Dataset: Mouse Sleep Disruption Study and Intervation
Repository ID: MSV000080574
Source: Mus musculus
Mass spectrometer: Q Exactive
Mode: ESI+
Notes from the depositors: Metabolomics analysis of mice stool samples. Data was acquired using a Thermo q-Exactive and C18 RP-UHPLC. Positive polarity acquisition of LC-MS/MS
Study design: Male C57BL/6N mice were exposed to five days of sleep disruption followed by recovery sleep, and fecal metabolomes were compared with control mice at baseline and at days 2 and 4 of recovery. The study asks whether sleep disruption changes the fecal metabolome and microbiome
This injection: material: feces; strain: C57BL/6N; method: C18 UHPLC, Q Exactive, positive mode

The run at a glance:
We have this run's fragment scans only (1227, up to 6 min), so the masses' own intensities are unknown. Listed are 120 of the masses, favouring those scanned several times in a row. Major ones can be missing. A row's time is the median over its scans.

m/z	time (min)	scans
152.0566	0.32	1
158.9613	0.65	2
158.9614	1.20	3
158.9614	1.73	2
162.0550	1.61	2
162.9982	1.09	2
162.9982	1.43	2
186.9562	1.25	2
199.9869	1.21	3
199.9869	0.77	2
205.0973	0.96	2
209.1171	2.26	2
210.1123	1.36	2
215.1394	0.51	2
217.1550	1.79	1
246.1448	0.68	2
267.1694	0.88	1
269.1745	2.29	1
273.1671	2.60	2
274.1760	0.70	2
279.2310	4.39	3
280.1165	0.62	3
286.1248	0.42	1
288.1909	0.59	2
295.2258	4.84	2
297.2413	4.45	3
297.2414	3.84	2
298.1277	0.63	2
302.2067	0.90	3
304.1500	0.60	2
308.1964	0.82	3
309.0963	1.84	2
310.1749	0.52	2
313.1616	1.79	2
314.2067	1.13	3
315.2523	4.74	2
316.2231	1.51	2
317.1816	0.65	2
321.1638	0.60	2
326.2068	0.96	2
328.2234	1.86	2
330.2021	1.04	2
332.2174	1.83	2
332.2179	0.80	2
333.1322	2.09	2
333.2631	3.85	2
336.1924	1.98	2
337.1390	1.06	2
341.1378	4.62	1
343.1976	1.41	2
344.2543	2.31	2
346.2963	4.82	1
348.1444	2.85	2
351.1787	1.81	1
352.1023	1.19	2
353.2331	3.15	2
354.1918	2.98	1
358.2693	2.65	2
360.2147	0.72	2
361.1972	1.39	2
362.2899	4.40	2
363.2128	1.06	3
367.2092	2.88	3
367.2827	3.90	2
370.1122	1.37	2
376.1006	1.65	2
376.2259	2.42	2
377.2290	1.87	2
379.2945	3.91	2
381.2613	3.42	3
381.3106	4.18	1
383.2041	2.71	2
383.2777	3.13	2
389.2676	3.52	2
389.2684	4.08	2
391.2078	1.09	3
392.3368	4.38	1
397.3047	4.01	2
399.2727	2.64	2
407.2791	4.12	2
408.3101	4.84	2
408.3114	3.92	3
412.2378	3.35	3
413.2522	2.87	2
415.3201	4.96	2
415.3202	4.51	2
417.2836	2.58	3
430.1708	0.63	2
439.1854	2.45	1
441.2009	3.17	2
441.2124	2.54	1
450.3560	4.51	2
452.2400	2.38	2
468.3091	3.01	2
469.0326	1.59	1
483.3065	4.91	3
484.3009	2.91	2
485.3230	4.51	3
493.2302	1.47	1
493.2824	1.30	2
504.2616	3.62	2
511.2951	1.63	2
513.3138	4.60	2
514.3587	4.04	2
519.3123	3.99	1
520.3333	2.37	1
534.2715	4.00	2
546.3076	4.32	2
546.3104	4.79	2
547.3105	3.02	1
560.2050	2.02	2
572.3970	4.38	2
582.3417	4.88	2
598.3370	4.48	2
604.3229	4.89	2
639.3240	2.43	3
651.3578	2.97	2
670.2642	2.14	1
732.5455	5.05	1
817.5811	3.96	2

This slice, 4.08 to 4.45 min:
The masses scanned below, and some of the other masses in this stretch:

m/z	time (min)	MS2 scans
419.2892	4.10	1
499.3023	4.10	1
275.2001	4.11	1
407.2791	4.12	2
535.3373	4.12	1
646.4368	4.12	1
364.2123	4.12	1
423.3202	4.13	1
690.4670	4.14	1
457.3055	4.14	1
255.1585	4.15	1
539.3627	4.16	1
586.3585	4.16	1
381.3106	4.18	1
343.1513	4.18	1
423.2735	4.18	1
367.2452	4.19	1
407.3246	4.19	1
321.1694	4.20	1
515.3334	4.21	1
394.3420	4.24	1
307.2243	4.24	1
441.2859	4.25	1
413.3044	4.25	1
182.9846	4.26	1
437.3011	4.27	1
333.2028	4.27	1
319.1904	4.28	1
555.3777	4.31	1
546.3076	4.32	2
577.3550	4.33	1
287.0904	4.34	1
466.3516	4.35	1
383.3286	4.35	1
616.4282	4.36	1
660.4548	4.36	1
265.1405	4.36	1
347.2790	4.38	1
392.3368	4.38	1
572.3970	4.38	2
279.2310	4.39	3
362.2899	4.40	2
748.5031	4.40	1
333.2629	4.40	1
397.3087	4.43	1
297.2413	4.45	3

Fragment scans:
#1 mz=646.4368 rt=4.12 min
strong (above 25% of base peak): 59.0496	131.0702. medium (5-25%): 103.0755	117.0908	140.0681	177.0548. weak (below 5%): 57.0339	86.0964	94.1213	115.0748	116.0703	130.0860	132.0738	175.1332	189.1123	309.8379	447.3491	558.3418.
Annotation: Tentative composition C30H64NO13+. Estimated probability 0.72.

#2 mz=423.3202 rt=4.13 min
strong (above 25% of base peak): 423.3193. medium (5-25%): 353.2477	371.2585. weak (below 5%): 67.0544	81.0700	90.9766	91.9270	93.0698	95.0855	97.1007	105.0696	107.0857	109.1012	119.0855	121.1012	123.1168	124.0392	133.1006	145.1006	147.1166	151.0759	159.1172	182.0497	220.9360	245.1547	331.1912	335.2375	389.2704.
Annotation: Tentative composition C24H43N2O4+. This scan alone may not settle the call.

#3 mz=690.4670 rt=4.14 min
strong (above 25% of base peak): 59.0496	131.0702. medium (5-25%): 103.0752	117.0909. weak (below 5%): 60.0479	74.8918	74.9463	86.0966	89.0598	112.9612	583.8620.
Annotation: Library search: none. Candidate ion formulas, none certain: C36H69NO9P+ 0.22. By mass alone: 59.0496 C3H7O+.

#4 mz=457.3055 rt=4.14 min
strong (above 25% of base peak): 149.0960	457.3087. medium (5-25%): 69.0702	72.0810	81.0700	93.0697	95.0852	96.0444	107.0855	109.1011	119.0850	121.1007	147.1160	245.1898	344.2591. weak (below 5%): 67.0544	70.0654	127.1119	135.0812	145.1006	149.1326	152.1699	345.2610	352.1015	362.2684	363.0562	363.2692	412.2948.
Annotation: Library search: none. Candidate ion formulas, none certain: C27H41N2O4+ 0.33. By mass alone: 121.1007 C9H13+, 109.1011 C8H13+, 95.0852 C7H11+, 93.0697 C7H9+, 81.0700 C6H9+.

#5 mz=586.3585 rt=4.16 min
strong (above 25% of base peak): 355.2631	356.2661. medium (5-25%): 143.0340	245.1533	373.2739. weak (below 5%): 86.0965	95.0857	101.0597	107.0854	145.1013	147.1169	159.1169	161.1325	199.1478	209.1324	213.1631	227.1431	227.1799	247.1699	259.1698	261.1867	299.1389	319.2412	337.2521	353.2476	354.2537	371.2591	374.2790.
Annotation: Ion C30H52NO10+, likely [M+NH4]+ of C30H48O10; structure open. Much of the strong signal is not assigned to this ion.

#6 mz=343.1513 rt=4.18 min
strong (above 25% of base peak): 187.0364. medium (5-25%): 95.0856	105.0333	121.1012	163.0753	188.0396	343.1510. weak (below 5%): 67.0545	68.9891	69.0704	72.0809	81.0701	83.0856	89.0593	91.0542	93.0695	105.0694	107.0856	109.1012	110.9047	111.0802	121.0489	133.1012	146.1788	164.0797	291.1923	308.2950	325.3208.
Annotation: Ion C18H24NaO5+, likely [M+Na]+ of C18H24O5; structure open. Estimated probability 0.93.

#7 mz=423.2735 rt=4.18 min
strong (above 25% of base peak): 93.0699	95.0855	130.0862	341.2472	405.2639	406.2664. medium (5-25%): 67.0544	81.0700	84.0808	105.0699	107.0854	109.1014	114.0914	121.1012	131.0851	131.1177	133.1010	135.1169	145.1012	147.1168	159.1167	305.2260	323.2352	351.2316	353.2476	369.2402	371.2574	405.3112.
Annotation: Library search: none. Formula: undetermined. Precursor loses H2O to 405.2639. By mass alone: 145.1012 C11H13+, 95.0855 C7H11+, 93.0699 C7H9+, 84.0808 C5H10N+, 81.0700 C6H9+. Commonly read as 84.0808 (lysine or pipecolate immonium), though other structures fit.

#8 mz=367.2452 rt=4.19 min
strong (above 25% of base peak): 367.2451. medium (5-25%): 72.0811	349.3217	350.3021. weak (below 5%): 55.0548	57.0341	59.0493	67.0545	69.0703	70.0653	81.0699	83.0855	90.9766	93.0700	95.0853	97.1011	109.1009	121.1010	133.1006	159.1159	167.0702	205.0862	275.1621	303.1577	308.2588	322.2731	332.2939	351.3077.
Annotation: Tentative composition C21H35O5+. This scan alone may not settle the call.

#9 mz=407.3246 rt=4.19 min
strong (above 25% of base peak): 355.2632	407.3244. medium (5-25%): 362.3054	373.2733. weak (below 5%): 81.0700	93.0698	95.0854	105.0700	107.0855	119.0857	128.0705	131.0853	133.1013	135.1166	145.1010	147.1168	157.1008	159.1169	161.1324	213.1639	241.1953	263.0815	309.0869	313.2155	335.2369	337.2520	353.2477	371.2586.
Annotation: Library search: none. Candidate ion formulas, none certain: C24H43N2O3+ 0.09. Precursor loses CH3NO to 362.3054. By mass alone: 159.1169 C12H15+, 145.1010 C11H13+, 133.1013 C10H13+, 105.0700 C8H9+, 95.0854 C7H11+.

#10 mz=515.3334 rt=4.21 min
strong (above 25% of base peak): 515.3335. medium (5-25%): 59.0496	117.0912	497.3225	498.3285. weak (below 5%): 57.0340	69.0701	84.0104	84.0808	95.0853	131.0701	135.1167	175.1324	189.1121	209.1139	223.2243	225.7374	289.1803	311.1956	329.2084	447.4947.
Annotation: Ion C29H48NaO6+, likely [M+Na]+ of C29H48O6; structure open. Estimated probability 0.80.

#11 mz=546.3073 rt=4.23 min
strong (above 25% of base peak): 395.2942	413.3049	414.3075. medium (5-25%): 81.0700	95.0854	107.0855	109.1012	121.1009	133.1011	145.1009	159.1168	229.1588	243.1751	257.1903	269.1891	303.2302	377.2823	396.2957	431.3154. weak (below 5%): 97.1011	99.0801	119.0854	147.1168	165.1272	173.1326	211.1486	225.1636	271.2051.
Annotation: Tentative composition C27H48NO8S+.

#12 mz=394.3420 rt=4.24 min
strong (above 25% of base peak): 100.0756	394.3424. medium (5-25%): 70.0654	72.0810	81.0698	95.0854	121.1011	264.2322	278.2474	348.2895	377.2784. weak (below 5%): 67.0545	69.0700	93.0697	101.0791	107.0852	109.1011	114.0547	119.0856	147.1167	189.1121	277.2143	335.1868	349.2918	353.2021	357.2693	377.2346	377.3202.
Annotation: Ion C23H44N3O2+, likely [M+H]+ of C23H43N3O2; structure open. This scan alone may not settle the call. Estimated probability 0.73.
Possible structures for C23H43N3O2 [M+H]+ (probability):
  CCCCCC=CCC=CCCCC(=O)NCCCCNCCCNC(C)=O (in silico): 0.10
  other: 0.90

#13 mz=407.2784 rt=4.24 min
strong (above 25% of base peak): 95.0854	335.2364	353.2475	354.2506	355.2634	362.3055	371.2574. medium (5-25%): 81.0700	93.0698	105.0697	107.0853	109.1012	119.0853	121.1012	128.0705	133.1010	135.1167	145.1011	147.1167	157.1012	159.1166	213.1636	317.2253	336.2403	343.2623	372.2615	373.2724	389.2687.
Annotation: Fragment formulas: 371.2574 C24H35O3+, 353.2475 C24H33O2+, 335.2364 C24H31O+. Ion C24H39O5+, likely [M+H]+ of C24H38O5; structure open. Estimated probability 0.85. Likely class: Steroids and steroid derivatives.
Possible structures for C24H38O5 [M+H]+ (probability):
  3-Dehydrocholic acid, CC(CCC(=O)O)C1CCC2C3C(O)CC4CC(=O)CCC4(C)C3CC(O)C12C: 0.18
  6alpha,7alpha-Dihydroxy-3-oxo-5beta-cholan-24-oic Acid, CC(CCC(=O)O)C1CCC2C3C(O)C(O)C4CC(=O)CCC4(C)C3CCC12C: 0.08
  CC(CCC(=O)O)C1CCC2C3C(O)CC4CC(O)CCC4(C)C3C(=O)CC12C: 0.04
  CC(CCC(=O)O)C1CC(=O)C2C3CCC4CC(O)CCC4(C)C3CC(O)C12C: 0.03
  other: 0.67

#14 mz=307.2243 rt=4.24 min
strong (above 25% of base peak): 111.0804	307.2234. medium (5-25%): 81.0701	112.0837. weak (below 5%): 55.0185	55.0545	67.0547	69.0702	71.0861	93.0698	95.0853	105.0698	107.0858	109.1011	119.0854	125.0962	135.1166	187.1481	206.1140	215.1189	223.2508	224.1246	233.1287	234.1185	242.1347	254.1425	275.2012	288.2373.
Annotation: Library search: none. Candidate ion formulas, none certain: C19H31O3+ 0.14. By mass alone: 81.0701 C6H9+.

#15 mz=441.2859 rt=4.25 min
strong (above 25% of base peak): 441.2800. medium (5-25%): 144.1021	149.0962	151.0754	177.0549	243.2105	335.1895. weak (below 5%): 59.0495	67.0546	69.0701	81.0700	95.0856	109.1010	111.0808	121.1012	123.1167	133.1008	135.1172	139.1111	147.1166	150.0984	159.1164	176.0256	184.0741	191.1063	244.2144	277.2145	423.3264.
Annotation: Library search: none. Formula: undetermined. By mass alone: 147.1166 C11H15+, 133.1008 C10H13+, 109.1010 C8H13+, 95.0856 C7H11+, 81.0700 C6H9+.

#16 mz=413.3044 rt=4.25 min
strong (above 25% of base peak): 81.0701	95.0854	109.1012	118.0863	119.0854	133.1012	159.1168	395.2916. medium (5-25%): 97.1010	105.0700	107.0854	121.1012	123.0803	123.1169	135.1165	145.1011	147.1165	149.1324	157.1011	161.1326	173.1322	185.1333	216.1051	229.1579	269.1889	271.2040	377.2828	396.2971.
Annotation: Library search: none. Formula: undetermined. By mass alone: 159.1168 C12H15+, 133.1012 C10H13+, 119.0854 C9H11+, 118.0863 C5H12NO2+, 95.0854 C7H11+.

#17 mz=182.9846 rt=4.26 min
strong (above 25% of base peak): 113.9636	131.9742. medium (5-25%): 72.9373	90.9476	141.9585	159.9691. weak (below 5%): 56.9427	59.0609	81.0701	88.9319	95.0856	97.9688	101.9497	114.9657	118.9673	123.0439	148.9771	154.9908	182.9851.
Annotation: Likely inorganic or metal-containing ion. Estimated probability 0.80.

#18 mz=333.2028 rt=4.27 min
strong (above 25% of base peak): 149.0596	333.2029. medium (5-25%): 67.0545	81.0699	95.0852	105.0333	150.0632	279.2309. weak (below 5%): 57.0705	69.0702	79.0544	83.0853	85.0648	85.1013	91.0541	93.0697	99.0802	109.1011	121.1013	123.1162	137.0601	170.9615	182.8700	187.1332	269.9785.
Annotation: Assigned ions: 149.0596 C9H9O2+, 95.0852 C7H11+. Ion C18H30NaO4+, likely [M+Na]+ of C18H30O4; structure open. Estimated probability 0.75.

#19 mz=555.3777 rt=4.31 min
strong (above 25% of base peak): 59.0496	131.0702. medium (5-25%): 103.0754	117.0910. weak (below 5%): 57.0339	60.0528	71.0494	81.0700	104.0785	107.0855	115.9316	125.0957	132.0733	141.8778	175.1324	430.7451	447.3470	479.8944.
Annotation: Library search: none. Candidate ion formulas, none certain: C33H51N2O5+ 0.24. By mass alone: 59.0496 C3H7O+.

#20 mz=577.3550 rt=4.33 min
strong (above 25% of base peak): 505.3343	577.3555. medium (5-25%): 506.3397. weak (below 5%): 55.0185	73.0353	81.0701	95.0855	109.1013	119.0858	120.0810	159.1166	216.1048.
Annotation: Tentative composition C27H54NaO11+. This scan alone may not settle the call. Estimated probability 0.73.
Possible structures for C27H54O11 [M+Na]+ (probability):
  CCCCCCCCOCCOCCOCCOCCOCCOCCOCCOCCOCCC(=O)O: 0.32
  other: 0.68

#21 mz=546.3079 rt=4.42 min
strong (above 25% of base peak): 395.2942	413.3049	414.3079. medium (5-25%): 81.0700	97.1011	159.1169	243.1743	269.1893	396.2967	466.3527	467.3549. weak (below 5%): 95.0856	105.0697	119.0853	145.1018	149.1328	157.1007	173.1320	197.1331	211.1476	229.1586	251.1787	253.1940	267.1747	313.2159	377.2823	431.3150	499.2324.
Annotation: Composition C27H48NO8S+; not identified further. This scan alone may not settle the call.

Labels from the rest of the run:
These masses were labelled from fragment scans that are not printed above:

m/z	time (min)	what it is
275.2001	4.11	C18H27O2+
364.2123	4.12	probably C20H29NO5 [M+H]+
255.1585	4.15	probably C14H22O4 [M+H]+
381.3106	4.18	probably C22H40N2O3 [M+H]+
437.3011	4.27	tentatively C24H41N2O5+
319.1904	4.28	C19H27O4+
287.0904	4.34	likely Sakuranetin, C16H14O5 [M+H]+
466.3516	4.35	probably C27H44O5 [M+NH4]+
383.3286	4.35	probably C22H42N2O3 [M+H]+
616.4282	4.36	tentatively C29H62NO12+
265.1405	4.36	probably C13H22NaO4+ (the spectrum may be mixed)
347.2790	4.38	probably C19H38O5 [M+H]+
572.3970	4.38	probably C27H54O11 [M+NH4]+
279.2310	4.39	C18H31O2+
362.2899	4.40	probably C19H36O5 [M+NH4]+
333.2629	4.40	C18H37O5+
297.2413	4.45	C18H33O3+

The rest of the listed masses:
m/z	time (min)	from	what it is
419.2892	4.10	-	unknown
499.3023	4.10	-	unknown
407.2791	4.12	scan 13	probably C24H38O5 [M+H]+
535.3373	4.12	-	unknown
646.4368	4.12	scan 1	tentatively C30H64NO13+, in a PEG-type series, so probably a contaminant
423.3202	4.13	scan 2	tentatively C24H43N2O4+
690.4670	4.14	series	likely an ethoxylated polymer, in a series 44.026 Da apart in neutral mass
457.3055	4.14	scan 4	unknown
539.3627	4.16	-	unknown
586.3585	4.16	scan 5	probably C30H48O10 [M+NH4]+ (the spectrum may be mixed)
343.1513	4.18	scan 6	probably C18H24O5 [M+Na]+
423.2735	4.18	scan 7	unknown
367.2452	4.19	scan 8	tentatively C21H35O5+
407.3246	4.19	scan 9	unknown
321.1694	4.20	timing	probably [M+H]+ of the molecule that gives 343.1513 (C18H24O5)
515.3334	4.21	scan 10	probably C29H48O6 [M+Na]+
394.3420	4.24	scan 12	probably C23H43N3O2 [M+H]+
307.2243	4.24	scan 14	unknown
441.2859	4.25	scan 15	unknown
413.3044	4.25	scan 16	unknown
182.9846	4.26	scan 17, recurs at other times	probably an inorganic or metal-containing ion (perhaps background, or a peak's tail)
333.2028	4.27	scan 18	probably C18H30O4 [M+Na]+
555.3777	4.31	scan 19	unknown
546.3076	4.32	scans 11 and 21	tentatively C27H48NO8S+
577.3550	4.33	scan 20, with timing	probably [M+Na]+ of the molecule that gives 572.3970 (C27H54O11)
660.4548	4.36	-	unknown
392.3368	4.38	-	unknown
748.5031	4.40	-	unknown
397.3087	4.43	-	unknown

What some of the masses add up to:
- At 4.18 min, 2 masses probably come from one molecule, C18H24O5: 343.1513 [M+Na]+ and 321.1694 [M+H]+.
- At 4.38 min, 2 masses probably come from one molecule, C27H54O11: 572.3970 [M+NH4]+ and 577.3550 [M+Na]+.